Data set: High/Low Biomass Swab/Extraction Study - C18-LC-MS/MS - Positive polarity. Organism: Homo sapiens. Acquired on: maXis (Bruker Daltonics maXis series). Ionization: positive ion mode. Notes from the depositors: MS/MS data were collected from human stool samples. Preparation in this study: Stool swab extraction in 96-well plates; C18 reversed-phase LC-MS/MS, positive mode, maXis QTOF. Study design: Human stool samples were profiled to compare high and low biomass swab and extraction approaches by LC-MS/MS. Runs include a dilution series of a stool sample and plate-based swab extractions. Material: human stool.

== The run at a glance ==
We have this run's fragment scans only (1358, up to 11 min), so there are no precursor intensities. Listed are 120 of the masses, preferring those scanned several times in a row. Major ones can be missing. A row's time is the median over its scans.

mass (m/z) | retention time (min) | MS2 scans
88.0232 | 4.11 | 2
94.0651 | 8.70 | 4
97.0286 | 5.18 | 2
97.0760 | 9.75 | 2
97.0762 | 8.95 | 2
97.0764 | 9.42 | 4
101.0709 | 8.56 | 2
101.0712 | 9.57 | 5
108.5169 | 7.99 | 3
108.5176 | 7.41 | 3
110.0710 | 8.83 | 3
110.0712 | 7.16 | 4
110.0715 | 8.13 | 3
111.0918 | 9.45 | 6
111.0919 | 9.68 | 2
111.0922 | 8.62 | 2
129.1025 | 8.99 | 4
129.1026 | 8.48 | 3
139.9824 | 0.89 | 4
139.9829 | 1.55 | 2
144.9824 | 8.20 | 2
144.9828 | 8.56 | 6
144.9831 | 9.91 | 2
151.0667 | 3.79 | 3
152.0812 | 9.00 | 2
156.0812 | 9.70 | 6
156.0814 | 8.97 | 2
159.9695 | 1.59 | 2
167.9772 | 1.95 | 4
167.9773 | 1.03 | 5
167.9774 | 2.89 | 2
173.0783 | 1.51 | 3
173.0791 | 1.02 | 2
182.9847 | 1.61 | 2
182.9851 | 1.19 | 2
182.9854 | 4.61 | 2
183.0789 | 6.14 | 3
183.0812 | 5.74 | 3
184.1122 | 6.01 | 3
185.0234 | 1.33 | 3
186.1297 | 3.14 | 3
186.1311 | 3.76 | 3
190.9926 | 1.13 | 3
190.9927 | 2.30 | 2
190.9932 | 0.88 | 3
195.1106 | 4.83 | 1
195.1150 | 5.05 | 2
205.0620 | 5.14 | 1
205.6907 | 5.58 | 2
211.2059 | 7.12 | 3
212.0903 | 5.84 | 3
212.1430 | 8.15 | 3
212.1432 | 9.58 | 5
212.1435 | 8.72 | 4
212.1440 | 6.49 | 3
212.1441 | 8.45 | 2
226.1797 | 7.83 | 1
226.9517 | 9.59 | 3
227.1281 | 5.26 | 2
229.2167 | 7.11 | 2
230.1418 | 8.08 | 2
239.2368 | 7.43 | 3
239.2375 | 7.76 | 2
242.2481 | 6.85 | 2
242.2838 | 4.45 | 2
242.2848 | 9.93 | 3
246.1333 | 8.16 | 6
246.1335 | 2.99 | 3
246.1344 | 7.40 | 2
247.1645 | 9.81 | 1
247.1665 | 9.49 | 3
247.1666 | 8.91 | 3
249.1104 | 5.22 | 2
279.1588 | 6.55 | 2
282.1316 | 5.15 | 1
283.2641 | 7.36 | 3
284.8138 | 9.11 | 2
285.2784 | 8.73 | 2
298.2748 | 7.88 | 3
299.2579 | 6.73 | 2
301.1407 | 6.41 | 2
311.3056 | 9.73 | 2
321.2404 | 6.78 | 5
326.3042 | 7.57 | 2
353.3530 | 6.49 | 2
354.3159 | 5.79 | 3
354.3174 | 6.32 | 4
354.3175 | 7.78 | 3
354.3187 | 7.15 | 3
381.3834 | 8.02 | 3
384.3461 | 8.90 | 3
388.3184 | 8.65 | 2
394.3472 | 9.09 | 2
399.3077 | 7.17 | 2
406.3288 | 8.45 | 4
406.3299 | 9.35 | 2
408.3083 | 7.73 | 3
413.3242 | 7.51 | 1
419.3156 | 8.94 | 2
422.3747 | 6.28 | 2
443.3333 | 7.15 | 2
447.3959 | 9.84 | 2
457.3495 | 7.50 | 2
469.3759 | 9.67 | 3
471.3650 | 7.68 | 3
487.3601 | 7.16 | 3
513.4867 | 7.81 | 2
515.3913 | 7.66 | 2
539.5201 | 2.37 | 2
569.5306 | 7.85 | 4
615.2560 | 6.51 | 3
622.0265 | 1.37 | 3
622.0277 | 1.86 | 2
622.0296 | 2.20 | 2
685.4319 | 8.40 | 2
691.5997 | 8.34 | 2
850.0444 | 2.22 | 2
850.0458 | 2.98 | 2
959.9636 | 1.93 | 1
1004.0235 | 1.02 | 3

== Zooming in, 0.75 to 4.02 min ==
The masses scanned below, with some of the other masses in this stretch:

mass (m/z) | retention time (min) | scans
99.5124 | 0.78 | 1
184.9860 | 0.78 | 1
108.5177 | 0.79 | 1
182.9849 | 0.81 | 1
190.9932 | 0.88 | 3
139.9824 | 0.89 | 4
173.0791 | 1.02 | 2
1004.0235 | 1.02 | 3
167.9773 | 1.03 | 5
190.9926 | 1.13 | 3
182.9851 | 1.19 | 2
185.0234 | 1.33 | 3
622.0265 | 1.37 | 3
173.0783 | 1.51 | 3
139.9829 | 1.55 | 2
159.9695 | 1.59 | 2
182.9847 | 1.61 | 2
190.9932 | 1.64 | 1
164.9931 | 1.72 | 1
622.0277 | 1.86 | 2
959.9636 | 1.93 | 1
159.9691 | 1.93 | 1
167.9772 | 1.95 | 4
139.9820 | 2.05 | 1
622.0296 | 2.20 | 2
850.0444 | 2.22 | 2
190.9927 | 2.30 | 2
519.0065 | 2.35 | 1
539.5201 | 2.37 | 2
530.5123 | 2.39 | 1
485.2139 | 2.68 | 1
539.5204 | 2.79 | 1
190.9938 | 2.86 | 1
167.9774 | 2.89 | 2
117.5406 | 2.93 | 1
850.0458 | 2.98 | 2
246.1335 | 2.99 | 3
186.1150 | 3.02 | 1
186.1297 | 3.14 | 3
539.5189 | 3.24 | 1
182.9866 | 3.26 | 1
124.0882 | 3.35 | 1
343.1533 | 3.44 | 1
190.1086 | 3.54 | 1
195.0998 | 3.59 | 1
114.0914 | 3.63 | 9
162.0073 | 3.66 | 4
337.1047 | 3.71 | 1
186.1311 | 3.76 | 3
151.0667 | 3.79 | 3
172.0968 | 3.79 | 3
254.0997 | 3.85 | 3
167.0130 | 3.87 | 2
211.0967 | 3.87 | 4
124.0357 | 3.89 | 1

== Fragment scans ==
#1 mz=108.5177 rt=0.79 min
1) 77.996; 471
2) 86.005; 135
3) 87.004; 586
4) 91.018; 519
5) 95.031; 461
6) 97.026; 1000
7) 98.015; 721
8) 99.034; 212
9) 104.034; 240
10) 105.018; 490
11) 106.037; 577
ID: Formula: undetermined. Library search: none.

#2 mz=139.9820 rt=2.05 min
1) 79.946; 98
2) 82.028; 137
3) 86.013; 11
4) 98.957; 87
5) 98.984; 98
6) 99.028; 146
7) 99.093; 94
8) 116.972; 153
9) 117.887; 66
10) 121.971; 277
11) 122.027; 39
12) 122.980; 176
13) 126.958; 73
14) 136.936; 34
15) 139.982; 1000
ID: Losses from the precursor: H2O to 121.971. Formula: undetermined. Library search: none.

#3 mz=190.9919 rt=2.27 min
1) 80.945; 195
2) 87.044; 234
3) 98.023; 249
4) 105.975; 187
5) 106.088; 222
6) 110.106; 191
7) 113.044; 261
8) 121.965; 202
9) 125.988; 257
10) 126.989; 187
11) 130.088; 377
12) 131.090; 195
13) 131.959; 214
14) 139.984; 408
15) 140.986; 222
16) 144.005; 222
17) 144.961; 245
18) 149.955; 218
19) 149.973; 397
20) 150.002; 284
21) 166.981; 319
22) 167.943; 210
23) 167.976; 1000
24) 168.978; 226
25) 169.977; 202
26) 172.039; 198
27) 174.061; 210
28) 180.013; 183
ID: Formula: undetermined. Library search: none.

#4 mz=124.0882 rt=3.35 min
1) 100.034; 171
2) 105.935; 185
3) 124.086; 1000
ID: Ion formula probably C6H10N3+. A better scan would help confirm this.

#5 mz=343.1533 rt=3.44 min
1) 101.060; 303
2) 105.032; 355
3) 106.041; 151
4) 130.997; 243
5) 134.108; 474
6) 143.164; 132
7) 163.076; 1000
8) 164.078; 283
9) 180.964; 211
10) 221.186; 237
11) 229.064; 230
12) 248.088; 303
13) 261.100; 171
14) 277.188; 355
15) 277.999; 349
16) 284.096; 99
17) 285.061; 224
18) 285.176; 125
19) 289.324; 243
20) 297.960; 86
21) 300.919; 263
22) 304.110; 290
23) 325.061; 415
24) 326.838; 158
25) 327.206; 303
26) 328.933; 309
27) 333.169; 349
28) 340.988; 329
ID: The ion is C20H23O5+. A better scan would help confirm this. Some main peaks are unassigned, so the spectrum may be mixed.

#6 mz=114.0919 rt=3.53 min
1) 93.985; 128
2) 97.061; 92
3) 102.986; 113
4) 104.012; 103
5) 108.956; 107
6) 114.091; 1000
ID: Ion formula probably C6H12NO+.

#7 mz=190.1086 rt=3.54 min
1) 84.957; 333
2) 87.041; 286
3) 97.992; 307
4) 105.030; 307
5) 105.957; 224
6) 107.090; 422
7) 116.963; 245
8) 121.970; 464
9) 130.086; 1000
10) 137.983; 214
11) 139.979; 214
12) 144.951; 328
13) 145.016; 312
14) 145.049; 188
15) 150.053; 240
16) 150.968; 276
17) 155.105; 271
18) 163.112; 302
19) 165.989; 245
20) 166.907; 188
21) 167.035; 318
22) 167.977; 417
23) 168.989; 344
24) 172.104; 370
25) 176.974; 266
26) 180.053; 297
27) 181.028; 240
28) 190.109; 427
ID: Losses from the precursor: C2H7N to 145.049, C2H4O2 to 130.086. Formula: undetermined. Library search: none.

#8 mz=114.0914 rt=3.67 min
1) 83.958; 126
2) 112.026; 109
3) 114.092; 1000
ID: Ion formula probably C6H12NO+. A better scan would help confirm this.

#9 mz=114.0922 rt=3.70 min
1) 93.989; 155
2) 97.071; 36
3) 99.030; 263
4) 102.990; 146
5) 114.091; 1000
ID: Ion formula probably C6H12NO+. A better scan would help confirm this.

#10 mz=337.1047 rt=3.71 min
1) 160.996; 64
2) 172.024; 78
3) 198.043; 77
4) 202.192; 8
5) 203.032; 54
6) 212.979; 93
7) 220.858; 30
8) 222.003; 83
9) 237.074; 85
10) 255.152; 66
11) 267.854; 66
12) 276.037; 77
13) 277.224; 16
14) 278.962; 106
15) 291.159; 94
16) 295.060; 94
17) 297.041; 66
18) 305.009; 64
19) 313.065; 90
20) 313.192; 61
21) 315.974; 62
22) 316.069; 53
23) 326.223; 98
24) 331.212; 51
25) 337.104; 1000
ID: Ion formula probably C18H18NaO5+. Another ion of the same compound would help confirm this.

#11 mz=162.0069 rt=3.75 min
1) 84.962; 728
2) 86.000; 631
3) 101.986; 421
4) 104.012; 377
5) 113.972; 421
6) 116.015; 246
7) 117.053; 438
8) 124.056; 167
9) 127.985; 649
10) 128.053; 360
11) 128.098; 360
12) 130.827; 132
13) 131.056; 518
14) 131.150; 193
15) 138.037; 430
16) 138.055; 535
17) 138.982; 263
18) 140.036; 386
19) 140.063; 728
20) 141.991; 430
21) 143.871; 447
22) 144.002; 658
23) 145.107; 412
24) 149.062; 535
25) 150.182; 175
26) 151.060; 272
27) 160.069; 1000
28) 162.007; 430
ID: Losses from the precursor: C2H4O2 to 101.986. Formula: undetermined. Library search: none.

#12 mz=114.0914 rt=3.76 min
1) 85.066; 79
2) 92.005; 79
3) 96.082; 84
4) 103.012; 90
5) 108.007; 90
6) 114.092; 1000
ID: The ion is C6H12NO+.

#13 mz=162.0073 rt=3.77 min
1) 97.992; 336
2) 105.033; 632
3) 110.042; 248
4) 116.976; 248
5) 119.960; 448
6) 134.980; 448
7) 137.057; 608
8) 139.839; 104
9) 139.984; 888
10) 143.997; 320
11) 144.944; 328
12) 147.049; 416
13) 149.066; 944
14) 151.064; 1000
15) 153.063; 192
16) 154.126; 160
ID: Losses from the precursor: H2O to 143.997, C3H6 to 119.960, CH2O2 + H2O to 97.992. Formula: undetermined. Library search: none.

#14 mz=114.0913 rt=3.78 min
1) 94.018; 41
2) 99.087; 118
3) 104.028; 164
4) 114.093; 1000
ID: Ion formula probably C6H12NO+.

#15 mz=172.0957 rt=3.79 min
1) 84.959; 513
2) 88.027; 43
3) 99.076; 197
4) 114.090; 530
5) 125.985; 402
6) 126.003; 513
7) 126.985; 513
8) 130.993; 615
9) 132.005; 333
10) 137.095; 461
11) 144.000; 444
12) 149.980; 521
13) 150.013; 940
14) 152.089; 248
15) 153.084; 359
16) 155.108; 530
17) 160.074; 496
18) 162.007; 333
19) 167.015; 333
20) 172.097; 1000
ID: Ion formula probably C8H14NO3+. A better scan would help confirm this. Some main peaks are unassigned, so the spectrum may be mixed.

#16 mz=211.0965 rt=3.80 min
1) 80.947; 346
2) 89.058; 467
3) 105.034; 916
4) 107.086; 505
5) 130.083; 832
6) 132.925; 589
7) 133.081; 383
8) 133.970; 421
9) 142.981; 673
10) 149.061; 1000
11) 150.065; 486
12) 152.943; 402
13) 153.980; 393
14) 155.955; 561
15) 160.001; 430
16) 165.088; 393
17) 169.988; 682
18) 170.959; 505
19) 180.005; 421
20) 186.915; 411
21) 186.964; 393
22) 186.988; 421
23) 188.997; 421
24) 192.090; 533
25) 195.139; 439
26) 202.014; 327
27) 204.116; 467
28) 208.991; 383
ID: Assigned ions: 149.061 C9H9O2+, 107.086 C8H11+, 105.034 C7H5O+. Ion formula probably C11H15O4+. Some main peaks are unassigned, so the spectrum may be mixed.

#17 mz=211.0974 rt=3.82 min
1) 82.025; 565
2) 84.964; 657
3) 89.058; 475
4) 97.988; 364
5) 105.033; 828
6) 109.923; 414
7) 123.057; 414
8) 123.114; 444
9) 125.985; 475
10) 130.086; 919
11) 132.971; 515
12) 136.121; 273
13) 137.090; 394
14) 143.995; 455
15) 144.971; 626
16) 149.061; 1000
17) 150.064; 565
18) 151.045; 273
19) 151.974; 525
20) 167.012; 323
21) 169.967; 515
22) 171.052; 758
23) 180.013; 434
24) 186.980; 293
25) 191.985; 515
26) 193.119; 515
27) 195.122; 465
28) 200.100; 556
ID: Assigned product ions: 149.061 C9H9O2+, 105.033 C7H5O+. Ion formula probably C11H15O4+. Some main peaks are unassigned, so the spectrum may be mixed.

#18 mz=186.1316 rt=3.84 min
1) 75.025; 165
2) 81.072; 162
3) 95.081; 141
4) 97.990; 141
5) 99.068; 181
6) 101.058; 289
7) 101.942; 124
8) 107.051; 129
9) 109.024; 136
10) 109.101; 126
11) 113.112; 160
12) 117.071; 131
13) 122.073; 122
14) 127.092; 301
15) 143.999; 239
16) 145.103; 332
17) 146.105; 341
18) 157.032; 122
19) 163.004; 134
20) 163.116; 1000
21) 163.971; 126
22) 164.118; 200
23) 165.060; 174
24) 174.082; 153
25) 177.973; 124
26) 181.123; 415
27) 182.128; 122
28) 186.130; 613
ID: Formula: undetermined. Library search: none.

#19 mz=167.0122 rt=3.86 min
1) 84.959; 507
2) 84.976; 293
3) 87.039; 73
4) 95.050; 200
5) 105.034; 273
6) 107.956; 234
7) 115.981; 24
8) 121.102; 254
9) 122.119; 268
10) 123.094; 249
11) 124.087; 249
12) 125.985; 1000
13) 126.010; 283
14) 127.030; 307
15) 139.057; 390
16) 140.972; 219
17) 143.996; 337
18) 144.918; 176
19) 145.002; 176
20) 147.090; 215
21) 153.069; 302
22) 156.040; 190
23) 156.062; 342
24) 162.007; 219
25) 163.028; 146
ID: Formula: undetermined. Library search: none.

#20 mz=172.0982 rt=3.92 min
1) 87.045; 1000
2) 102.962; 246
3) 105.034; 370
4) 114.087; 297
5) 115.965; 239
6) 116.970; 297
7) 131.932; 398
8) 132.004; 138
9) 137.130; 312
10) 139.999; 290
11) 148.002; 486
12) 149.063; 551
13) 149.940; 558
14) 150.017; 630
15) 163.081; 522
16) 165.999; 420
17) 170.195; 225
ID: Ion formula probably C8H14NO3+. A better scan would help confirm this. Some main peaks are unassigned, so the spectrum may be mixed.

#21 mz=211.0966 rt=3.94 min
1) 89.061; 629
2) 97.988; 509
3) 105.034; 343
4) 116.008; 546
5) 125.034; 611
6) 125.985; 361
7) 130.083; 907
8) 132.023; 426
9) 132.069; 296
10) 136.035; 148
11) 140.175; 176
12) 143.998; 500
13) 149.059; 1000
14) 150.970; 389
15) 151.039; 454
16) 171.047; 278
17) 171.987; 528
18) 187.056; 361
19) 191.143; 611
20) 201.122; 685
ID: Ion formula probably C11H15O4+. A better scan would help confirm this. Some main peaks are unassigned, so the spectrum may be mixed.

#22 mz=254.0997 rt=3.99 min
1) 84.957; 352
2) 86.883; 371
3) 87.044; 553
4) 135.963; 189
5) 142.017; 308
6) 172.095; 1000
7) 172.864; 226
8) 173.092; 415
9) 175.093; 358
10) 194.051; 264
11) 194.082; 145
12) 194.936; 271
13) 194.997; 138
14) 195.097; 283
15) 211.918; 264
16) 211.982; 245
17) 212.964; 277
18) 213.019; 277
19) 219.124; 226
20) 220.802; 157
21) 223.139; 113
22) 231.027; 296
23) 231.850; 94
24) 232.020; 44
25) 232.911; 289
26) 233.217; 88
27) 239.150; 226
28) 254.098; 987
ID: The ion is C10H17NNaO5+. A better scan would help confirm this. Some main peaks are unassigned, so the spectrum may be mixed.

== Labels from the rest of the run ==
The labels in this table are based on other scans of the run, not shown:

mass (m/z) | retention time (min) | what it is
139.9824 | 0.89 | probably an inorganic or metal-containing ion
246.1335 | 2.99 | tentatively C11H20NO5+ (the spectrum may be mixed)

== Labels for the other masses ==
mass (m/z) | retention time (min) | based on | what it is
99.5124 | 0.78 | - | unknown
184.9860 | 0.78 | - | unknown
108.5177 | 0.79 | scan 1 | unknown
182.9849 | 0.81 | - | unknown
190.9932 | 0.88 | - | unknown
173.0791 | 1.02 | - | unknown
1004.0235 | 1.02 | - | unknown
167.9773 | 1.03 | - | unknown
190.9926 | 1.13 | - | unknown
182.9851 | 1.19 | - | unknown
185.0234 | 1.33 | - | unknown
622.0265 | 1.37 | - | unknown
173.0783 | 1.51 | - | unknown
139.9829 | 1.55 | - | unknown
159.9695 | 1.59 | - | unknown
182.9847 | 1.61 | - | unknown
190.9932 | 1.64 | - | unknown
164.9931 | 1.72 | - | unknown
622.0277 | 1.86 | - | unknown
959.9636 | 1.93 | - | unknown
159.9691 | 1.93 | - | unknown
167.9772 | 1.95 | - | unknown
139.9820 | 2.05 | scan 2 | unknown
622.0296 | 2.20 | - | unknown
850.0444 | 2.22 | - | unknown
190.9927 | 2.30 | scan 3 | unknown
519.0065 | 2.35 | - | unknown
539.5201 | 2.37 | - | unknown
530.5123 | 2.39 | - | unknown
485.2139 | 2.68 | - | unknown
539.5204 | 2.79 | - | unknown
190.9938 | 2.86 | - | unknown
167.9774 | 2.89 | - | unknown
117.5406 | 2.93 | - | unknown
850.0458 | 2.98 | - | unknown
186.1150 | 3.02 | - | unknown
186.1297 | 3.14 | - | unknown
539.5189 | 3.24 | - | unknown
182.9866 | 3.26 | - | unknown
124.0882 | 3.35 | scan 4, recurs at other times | tentatively C6H10N3+ (perhaps background, or a peak's tail)
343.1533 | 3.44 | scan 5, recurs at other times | probably C20H23O5+ (the spectrum may be mixed) (perhaps background, or a peak's tail)
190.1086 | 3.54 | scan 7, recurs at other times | unknown (perhaps background, or a peak's tail)
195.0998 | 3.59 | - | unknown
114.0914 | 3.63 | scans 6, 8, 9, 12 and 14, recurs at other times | tentatively C6H12NO+ (perhaps background, or a peak's tail)
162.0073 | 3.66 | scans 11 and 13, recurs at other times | unknown (perhaps background, or a peak's tail)
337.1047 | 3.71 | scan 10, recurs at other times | tentatively C18H18NaO5+ (perhaps background, or a peak's tail)
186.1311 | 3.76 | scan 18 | unknown
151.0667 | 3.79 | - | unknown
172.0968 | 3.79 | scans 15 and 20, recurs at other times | tentatively C8H14NO3+ (the spectrum may be mixed) (perhaps background, or a peak's tail)
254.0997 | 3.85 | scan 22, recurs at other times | probably C10H17NNaO5+ (the spectrum may be mixed) (perhaps background, or a peak's tail)
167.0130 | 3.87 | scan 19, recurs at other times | unknown (perhaps background, or a peak's tail)
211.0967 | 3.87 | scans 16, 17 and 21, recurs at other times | tentatively C11H15O4+ (the spectrum may be mixed) (perhaps background, or a peak's tail)
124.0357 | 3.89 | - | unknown